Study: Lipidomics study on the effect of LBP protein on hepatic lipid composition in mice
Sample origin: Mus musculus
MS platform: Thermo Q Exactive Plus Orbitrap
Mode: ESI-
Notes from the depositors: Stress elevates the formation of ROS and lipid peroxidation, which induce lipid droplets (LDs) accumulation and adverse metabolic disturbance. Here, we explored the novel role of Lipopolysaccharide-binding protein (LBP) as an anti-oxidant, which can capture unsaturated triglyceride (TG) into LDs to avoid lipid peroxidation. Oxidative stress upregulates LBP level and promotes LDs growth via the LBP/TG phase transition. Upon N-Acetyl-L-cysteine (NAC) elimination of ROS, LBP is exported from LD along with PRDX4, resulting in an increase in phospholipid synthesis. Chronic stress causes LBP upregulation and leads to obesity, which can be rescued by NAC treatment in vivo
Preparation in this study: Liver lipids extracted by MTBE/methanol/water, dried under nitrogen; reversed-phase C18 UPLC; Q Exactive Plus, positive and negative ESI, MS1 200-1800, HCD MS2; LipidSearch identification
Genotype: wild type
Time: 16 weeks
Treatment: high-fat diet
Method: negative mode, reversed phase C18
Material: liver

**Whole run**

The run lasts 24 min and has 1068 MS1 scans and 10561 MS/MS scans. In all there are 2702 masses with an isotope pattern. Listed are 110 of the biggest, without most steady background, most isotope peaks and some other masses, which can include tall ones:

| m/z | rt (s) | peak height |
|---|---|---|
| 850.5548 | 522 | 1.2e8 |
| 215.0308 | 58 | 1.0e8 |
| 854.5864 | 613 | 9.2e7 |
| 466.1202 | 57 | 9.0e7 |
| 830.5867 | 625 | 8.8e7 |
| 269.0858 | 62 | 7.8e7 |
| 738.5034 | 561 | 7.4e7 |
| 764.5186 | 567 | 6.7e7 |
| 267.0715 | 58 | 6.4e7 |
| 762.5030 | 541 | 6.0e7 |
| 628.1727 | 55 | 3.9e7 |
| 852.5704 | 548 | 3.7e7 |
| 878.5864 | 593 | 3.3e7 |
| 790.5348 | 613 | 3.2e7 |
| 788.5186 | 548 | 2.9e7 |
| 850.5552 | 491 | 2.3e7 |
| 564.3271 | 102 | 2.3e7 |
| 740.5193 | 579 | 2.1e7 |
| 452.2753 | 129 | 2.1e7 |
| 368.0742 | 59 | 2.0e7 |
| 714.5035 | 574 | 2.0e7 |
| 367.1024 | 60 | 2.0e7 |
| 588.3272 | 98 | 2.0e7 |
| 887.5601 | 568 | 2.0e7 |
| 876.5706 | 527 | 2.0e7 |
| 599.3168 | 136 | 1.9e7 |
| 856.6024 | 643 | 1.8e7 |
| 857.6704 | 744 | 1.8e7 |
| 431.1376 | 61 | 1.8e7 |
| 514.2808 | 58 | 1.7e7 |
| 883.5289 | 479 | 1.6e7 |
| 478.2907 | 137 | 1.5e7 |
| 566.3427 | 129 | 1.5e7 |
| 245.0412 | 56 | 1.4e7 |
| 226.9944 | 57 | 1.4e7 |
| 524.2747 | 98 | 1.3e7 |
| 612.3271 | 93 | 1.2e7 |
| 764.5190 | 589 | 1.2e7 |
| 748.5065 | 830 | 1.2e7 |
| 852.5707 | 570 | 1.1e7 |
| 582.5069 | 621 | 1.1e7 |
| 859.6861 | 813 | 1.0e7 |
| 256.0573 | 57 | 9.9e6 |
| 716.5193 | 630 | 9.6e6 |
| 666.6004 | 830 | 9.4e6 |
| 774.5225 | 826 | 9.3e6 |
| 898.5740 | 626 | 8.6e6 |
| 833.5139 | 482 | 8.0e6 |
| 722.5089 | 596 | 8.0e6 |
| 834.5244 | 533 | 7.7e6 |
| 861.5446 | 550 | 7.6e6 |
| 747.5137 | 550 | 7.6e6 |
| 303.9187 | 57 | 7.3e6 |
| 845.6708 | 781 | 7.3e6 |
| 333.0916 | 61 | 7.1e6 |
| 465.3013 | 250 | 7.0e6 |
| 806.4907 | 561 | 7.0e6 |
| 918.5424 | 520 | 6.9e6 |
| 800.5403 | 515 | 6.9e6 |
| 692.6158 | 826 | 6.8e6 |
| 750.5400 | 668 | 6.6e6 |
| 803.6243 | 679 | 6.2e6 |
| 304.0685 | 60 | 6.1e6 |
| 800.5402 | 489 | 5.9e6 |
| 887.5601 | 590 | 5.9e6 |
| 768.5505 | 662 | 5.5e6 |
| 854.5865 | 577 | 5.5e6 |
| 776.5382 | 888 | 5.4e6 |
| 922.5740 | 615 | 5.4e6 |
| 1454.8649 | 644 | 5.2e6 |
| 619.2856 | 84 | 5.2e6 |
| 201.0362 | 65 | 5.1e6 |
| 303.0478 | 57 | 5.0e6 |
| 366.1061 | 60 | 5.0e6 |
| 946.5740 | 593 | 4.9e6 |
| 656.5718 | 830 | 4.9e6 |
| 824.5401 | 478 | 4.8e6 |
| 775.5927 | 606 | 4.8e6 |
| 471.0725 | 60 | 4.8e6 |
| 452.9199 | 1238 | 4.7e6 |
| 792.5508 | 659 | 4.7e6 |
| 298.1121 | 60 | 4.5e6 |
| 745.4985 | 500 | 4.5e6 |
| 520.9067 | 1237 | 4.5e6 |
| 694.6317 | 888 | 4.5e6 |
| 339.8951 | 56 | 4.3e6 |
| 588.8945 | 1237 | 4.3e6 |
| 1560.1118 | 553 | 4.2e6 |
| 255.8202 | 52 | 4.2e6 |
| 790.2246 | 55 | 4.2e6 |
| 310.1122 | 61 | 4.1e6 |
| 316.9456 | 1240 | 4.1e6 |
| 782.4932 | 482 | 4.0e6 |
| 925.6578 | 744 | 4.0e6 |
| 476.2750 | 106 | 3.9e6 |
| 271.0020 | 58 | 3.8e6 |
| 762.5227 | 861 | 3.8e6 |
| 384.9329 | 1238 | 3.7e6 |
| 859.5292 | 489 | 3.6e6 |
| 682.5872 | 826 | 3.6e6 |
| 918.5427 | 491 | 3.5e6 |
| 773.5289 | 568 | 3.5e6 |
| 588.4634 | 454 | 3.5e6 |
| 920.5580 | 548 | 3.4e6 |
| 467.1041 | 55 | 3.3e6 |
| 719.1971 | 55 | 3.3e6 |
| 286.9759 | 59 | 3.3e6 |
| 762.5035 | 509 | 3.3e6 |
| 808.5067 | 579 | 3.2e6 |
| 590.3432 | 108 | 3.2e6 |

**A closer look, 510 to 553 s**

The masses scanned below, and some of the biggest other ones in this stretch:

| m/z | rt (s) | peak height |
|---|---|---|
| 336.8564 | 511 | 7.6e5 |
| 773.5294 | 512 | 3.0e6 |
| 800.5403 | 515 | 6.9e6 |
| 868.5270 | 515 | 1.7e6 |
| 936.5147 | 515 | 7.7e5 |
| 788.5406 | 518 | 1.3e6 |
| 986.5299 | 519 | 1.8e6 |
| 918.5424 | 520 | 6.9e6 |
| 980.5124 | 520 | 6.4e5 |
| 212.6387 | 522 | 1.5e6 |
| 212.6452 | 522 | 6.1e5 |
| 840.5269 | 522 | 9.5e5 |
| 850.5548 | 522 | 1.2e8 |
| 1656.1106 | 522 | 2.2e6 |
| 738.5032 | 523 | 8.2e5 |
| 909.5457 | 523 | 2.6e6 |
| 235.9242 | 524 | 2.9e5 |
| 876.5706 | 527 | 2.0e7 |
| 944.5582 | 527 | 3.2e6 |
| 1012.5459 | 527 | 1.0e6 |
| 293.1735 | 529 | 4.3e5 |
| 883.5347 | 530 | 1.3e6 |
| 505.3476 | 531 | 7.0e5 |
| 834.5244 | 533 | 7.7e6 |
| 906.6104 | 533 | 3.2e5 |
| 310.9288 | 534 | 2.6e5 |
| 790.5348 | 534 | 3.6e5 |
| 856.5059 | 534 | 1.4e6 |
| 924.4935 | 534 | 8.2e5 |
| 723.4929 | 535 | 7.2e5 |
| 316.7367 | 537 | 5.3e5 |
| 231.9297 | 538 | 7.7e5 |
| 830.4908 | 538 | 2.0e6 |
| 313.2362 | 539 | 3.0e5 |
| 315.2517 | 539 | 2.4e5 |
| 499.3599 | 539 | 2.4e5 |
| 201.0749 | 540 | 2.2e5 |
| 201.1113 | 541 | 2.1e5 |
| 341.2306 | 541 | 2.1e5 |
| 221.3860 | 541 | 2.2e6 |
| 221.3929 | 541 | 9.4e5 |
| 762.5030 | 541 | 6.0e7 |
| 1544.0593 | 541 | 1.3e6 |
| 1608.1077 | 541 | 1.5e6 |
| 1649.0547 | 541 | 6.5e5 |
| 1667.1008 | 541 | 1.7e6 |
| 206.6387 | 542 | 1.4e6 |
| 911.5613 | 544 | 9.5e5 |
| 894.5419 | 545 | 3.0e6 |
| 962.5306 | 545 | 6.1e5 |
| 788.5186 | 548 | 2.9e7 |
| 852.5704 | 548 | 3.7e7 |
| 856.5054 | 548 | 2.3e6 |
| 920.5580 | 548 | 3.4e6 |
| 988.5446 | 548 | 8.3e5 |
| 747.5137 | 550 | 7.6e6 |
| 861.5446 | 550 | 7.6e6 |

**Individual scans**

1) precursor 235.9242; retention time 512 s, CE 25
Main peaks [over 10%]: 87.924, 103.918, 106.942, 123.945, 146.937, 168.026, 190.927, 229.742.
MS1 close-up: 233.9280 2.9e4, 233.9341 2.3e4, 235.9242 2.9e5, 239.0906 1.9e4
Reads as inorganic or metal-containing ion.

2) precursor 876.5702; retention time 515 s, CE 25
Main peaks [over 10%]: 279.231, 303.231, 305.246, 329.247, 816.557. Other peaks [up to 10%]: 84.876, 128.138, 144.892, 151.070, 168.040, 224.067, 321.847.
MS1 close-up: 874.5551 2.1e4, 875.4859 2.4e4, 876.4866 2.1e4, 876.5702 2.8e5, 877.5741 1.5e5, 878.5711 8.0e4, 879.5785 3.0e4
C49H83NO10P-; most likely C48H82NO8P as [M+HCOO]-. No structure assigned. Likely class: Glycerophospholipids.
Peaks: 224.067 = C7H15NO5P-; 279.231 = C18H31O2-; 303.231 = C20H31O2-; 305.246 = C20H33O2-; 329.247 = C22H33O2-

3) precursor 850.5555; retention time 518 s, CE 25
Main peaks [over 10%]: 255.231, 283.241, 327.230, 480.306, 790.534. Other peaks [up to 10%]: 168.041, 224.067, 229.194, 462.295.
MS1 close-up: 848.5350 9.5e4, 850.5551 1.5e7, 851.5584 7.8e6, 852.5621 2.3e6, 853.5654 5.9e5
The fragments point to phosphatidylcholine: PC 16:0_22:6, C46H80NO8P, [M+HCOO]-.
Peaks: 224.067 = C7H15NO5P-; 229.194 = C17H25-; 255.231 = C16H31O2-; 283.241 = C21H31-; 327.230 = C22H31O2-; 480.306 = C23H47NO7P-; 790.534 = C45H77NO8P- (loss of C2H4O2)

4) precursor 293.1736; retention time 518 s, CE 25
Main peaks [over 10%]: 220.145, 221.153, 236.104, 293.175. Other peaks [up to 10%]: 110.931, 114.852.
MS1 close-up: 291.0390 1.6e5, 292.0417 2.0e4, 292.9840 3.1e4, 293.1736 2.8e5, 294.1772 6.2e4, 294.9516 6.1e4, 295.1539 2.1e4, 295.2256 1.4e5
C17H25O4-; most likely C17H26O4 as [M-H]-. No structure assigned.
Peaks: 220.145 = C14H20O2-•; 221.153 = C14H21O2- (loss of C3H4O2); 236.104 = C13H16O4-•; 293.175 = C17H25O4- precursor
Structure candidates for C17H26O4 [M-H]-, most likely first: 18% CC(C)(C)C1=CC(O)(CCC(=O)O)C=C(C(C)(C)C)C1=O; 4% CCOC(=O)C1=CC(O)(C(C)(C)C)C(=O)C(C(C)(C)C)=C1; 4% (3,5-ditert-butyl-4-hydroxyphenyl) 3-hydroxypropanoate, CC(C)(C)c1cc(OC(=O)CCO)cc(C(C)(C)C)c1O; 74% other

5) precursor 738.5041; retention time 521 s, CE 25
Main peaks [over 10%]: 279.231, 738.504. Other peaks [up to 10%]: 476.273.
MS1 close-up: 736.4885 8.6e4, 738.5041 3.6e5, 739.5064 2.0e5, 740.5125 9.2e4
C41H73NO8P-; most likely C41H74NO8P as [M-H]-. No structure assigned. Likely class: Glycerophospholipids.
Peaks: 279.231 = C18H31O2-; 738.504 = C41H73NO8P- precursor

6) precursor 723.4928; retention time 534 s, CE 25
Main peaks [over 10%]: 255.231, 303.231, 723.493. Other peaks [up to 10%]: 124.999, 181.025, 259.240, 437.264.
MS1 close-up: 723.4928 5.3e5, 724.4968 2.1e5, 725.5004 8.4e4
C41H72O8P-; most likely C41H73O8P as [M-H]-. No structure assigned. Likely class: Glycerophospholipids.
Peaks: 124.999 = C2H6O4P-; 255.231 = C16H31O2-; 259.240 = C19H31-; 303.231 = C20H31O2-; 437.264 = C21H42O7P-; 723.493 = C41H72O8P- precursor
Structure candidates for C41H73O8P [M-H]-, most likely first: 45% CCCCCC=CCC=CCC=CCC=CCCCC(=O)OC(COC(=O)CCCCCCCCCCCCCCC)COP(=O)(O)OCC; 12% CCC=CCC=CCC=CCCCCCCCC(=O)OC(COC(=O)CCCCCCCC=CCCCCCCCC)COP(=O)(O)OCC; 43% other

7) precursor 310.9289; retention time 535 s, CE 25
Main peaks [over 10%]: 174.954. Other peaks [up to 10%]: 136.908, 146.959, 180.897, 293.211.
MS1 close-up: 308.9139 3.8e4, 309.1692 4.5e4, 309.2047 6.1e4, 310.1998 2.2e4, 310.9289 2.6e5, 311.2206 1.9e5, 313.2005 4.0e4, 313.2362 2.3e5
Reads as inorganic or metal-containing ion.

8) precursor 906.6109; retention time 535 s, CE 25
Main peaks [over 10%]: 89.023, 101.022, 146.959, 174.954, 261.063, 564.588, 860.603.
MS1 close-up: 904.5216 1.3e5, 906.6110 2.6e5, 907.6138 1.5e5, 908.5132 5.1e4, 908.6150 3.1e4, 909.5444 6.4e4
Tentative composition C47H88NO15-. Much of the strong signal is not assigned to this ion.

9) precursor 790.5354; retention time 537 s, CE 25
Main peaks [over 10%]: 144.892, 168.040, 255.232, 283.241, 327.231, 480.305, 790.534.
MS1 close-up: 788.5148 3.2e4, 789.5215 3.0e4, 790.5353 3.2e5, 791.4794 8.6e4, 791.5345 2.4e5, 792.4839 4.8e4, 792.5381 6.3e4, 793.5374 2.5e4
C45H77NO8P-; most likely C45H78NO8P as [M-H]-. No structure assigned. Likely class: Glycerophospholipids.
Peaks: 255.232 = C16H31O2-; 283.241 = C21H31-; 327.231 = C22H31O2-; 480.305 = C23H47NO7P-; 790.534 = C45H77NO8P- precursor
Structure candidates for C45H78NO8P [M-H]-, most likely first: 22% PE-NMe2(16:0/22:6(4Z,7Z,10Z,13Z,16Z,19Z)), CCC=CCC=CCC=CCC=CCC=CCC=CCCC(=O)OC(COC(=O)CCCCCCCCCCCCCCC)COP(=O)(O)OCCN(C)C; 17% PE-NMe2(22:6(4Z,7Z,10Z,13Z,16Z,19Z)/16:0), CCC=CCC=CCC=CCC=CCC=CCC=CCCC(=O)OCC(COP(=O)(O)OCCN(C)C)OC(=O)CCCCCCCCCCCCCCC; 61% other

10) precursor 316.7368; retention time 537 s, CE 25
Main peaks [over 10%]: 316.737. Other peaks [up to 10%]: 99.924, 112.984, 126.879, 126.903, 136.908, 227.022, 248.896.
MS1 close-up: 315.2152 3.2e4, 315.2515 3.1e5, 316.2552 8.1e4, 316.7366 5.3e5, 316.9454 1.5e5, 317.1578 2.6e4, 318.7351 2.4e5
Reads as inorganic or metal-containing ion.

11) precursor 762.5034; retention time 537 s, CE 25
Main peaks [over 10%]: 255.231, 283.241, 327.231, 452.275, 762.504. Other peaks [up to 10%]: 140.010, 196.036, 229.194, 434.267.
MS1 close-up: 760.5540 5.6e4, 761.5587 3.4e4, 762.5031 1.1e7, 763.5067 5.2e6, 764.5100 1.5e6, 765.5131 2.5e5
[M-H]- of PE 16:0_22:6, C43H74NO8P (rule-based lipid annotation).
Peaks: 140.010 = C2H7NO4P-; 196.036 = C5H11NO5P-; 229.194 = C17H25-; 255.231 = C16H31O2-; 283.241 = C21H31-; 327.231 = C22H31O2-; 452.275 = C21H43NO7P-; 762.504 = C43H73NO8P- precursor

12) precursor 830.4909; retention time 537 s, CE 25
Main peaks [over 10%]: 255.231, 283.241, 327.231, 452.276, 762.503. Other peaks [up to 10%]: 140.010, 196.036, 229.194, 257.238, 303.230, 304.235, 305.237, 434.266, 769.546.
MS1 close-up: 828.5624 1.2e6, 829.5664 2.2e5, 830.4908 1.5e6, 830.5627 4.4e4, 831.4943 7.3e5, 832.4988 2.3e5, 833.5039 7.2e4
Probably PE 38:6, C43H74NO8P, as [M-H+HCOONa]-. Another ion of the same compound would help confirm this.
Peaks: 229.194 = C17H25-; 255.231 = C16H31O2-; 283.241 = C21H31-; 327.231 = C22H31O2-; 762.503 = C43H73NO8P- (loss of CHNaO2)

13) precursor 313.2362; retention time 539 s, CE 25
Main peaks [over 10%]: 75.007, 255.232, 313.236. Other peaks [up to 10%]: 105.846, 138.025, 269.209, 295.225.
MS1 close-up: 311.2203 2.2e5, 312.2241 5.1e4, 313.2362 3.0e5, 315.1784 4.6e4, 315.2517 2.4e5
C18H33O4-; most likely C18H34O4 as [M-H]-. No structure assigned.

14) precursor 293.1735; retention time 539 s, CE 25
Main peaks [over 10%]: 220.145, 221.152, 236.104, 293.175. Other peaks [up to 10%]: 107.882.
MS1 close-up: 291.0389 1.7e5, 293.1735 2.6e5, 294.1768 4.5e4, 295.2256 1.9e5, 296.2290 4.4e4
C17H25O4-; most likely C17H26O4 as [M-H]-. No structure assigned.
Peaks: 220.145 = C14H20O2-•; 221.152 = C14H21O2- (loss of C3H4O2); 236.104 = C13H16O4-•; 293.175 = C17H25O4- precursor
Structure candidates for C17H26O4 [M-H]-, most likely first: 37% CC(C)(C)C1=CC(O)(CCC(=O)O)C=C(C(C)(C)C)C1=O; 4% CCOC(=O)C1=CC(O)(C(C)(C)C)C(=O)C(C(C)(C)C)=C1; 4% (3,5-ditert-butyl-4-hydroxyphenyl) 3-hydroxypropanoate, CC(C)(C)c1cc(OC(=O)CCO)cc(C(C)(C)C)c1O; 55% other

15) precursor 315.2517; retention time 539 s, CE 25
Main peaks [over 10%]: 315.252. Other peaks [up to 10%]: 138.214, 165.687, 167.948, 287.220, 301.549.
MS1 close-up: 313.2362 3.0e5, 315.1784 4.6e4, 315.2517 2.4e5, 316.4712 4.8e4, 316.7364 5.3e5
Composition C18H35O4-; not identified further. This scan alone may not settle the call.

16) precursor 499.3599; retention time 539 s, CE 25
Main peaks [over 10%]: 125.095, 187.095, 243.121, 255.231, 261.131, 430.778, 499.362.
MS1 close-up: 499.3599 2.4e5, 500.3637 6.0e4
Composition C28H51O7-; not identified further. Likely class: Glycerolipids.
Peaks: 125.095 = C8H13O-; 243.121 = C12H19O5-; 255.231 = C16H31O2-; 499.362 = C28H51O7- precursor

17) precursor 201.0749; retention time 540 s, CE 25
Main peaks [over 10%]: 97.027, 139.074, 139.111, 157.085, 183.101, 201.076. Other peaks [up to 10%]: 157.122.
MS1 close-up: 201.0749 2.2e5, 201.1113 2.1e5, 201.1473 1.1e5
Mass differences fit CO2 to 157.085. The spectrum may be mixed.

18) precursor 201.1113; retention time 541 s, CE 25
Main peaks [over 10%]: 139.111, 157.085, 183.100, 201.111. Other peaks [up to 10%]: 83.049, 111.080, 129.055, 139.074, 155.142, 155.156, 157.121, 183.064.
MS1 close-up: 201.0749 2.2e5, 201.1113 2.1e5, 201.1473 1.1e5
Tentative composition C10H17O4-. The spectrum may be mixed.
Peaks: 111.080 = C7H11O- (loss of C3H6O3); 129.055 = C6H9O3- (loss of C4H8O); 139.111 = C9H15O- (loss of CH2O3); 157.121 = C9H17O2- (loss of CO2); 183.100 = C10H15O3- (loss of H2O); 201.111 = C10H17O4- precursor

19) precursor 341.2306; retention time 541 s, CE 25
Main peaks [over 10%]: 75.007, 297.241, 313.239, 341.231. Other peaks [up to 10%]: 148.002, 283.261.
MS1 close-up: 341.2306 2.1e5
Mass differences fit CO2 to 297.241. Candidate ion formulas, none certain: C19H33O5-, score 0.20.

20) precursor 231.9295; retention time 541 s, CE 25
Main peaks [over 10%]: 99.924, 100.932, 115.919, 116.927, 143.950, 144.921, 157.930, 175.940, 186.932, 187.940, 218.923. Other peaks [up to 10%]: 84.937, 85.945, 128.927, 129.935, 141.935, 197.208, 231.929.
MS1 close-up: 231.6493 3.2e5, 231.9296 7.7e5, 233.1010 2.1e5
Reads as inorganic or metal-containing ion.

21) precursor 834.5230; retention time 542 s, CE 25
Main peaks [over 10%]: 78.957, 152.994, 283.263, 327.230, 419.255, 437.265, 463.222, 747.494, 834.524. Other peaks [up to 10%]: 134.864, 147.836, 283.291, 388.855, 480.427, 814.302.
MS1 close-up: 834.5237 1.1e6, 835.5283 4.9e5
Fragments are those of a phosphatidylserine. Mass fits PS 18:0_22:6, C46H78NO10P, as [M-H]-. Double-bond positions are not determined.
Peaks: 152.994 = C3H6O5P-; 283.263 = C18H35O2-; 327.230 = C22H31O2-; 419.255 = C21H40O6P-; 437.265 = C21H42O7P-; 463.222 = C25H36O6P-; 834.524 = C46H77NO10P- precursor

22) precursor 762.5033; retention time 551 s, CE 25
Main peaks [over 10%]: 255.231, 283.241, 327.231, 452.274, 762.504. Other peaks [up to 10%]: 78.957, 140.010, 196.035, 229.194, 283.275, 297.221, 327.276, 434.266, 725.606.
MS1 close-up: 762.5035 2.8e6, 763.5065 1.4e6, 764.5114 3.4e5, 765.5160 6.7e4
This mass peaks at the same time as that of scan 12, and together they fit one molecule, C43H74NO8P, as [M-H+HCOONa]- there and [M-H]- here. PE 16:0_22:6, C43H74NO8P, [M-H]-; phosphatidylethanolamine by its class-specific fragments. Double-bond positions are not determined.
Peaks: 140.010 = C2H7NO4P-; 229.194 = C17H25-; 255.231 = C16H31O2-; 283.241 = C21H31-; 327.231 = C22H31O2-; 452.274 = C21H43NO7P-; 762.504 = C43H73NO8P- precursor

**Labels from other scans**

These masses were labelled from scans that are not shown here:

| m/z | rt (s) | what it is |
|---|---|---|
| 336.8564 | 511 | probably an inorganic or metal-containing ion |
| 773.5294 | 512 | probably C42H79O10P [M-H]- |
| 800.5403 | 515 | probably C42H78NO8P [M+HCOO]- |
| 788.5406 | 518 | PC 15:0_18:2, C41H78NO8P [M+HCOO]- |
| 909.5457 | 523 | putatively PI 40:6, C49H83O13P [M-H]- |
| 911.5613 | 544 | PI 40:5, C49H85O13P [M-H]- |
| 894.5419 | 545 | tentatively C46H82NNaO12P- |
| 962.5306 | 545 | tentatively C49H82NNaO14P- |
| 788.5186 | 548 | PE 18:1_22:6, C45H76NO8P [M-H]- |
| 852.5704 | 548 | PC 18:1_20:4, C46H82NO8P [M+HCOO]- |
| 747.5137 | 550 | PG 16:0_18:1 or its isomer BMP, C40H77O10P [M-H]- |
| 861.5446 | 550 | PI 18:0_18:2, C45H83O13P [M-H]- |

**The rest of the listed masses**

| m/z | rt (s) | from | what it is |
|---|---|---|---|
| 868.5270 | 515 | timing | probably [M+HCOO+HCOONa]- of the molecule that gives 800.5403 (C42H78NO8P) |
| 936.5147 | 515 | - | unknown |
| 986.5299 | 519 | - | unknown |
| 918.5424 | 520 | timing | probably [M+HCOO+HCOONa]- of the molecule that gives 850.5548 (PC 16:0_22:6) |
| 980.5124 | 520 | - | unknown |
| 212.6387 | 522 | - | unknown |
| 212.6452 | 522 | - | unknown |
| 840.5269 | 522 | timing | probably [M+Cl]- of the molecule that gives 850.5548 (PC 16:0_22:6) |
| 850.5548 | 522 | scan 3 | PC 16:0_22:6, C46H80NO8P [M+HCOO]- |
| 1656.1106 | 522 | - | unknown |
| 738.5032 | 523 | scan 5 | probably C41H74NO8P [M-H]- |
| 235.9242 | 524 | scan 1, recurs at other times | probably an inorganic or metal-containing ion (perhaps background, or a peak's tail) |
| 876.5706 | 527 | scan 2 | probably C48H82NO8P [M+HCOO]- |
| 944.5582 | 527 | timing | probably [M+HCOO+HCOONa]- of the molecule that gives 876.5706 (C48H82NO8P) |
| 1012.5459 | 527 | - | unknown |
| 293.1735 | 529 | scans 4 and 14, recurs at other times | probably C17H26O4 [M-H]- (perhaps background, or a peak's tail) |
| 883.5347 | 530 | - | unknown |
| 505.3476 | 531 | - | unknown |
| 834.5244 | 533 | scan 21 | PS 18:0_22:6, C46H78NO10P [M-H]- |
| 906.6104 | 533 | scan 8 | tentatively C47H88NO15- (the spectrum may be mixed) |
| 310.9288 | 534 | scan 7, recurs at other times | probably an inorganic or metal-containing ion (perhaps background, or a peak's tail) |
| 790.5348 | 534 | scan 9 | probably C45H78NO8P [M-H]- |
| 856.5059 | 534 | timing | probably [M+Na-2H]- of the molecule that gives 834.5244 (PS 18:0_22:6) |
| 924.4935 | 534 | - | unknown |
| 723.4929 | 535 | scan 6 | probably C41H73O8P [M-H]- |
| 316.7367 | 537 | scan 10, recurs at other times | probably an inorganic or metal-containing ion (perhaps background, or a peak's tail) |
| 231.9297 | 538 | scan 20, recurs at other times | probably an inorganic or metal-containing ion (perhaps background, or a peak's tail) |
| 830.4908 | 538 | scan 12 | likely PE 38:6, C43H74NO8P [M-H+HCOONa]- |
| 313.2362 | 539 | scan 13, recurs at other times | probably C18H34O4 [M-H]- (perhaps background, or a peak's tail) |
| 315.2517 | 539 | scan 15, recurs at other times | probably C18H35O4- (perhaps background, or a peak's tail) |
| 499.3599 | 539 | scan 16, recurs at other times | C28H51O7- (perhaps background, or a peak's tail) |
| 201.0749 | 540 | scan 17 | unknown |
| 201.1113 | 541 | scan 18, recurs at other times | tentatively C10H17O4- (the spectrum may be mixed) (perhaps background, or a peak's tail) |
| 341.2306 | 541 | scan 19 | unknown |
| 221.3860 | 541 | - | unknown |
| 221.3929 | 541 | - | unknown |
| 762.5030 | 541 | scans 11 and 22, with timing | probably [M-H]- of the molecule that gives 830.4908 (likely PE 38:6) |
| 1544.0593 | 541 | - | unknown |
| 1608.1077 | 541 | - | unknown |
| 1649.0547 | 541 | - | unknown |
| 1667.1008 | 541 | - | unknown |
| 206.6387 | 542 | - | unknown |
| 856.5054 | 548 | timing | probably [M-H+HCOONa]- of the molecule that gives 788.5186 (PE 18:1_22:6) |
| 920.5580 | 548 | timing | probably [M+HCOO+HCOONa]- of the molecule that gives 852.5704 (PC 18:1_20:4) |
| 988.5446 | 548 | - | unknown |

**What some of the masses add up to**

- At 515 s, 2 masses probably come from one molecule, C42H78NO8P: 800.5403 [M+HCOO]- and 868.5270 [M+HCOO+HCOONa]-.
- At 522 s, 3 masses probably come from one molecule, PC 16:0_22:6 (C46H80NO8P): 850.5548 [M+HCOO]-, 840.5269 [M+Cl]- and 918.5424 [M+HCOO+HCOONa]-.
- At 527 s, 2 masses probably come from one molecule, C48H82NO8P: 876.5706 [M+HCOO]- and 944.5582 [M+HCOO+HCOONa]-.
- At 533 s, 2 masses probably come from one molecule, PS 18:0_22:6 (C46H78NO10P): 834.5244 [M-H]- and 856.5059 [M+Na-2H]-.
- At 538 s, 2 masses probably come from one molecule, likely PE 38:6 (C43H74NO8P): 830.4908 [M-H+HCOONa]- and 762.5030 [M-H]-.
- At 548 s, 2 masses probably come from one molecule, PC 18:1_20:4 (C46H82NO8P): 852.5704 [M+HCOO]- and 920.5580 [M+HCOO+HCOONa]-.
- At 548 s, 2 masses probably come from one molecule, PE 18:1_22:6 (C45H76NO8P): 788.5186 [M-H]- and 856.5054 [M-H+HCOONa]-.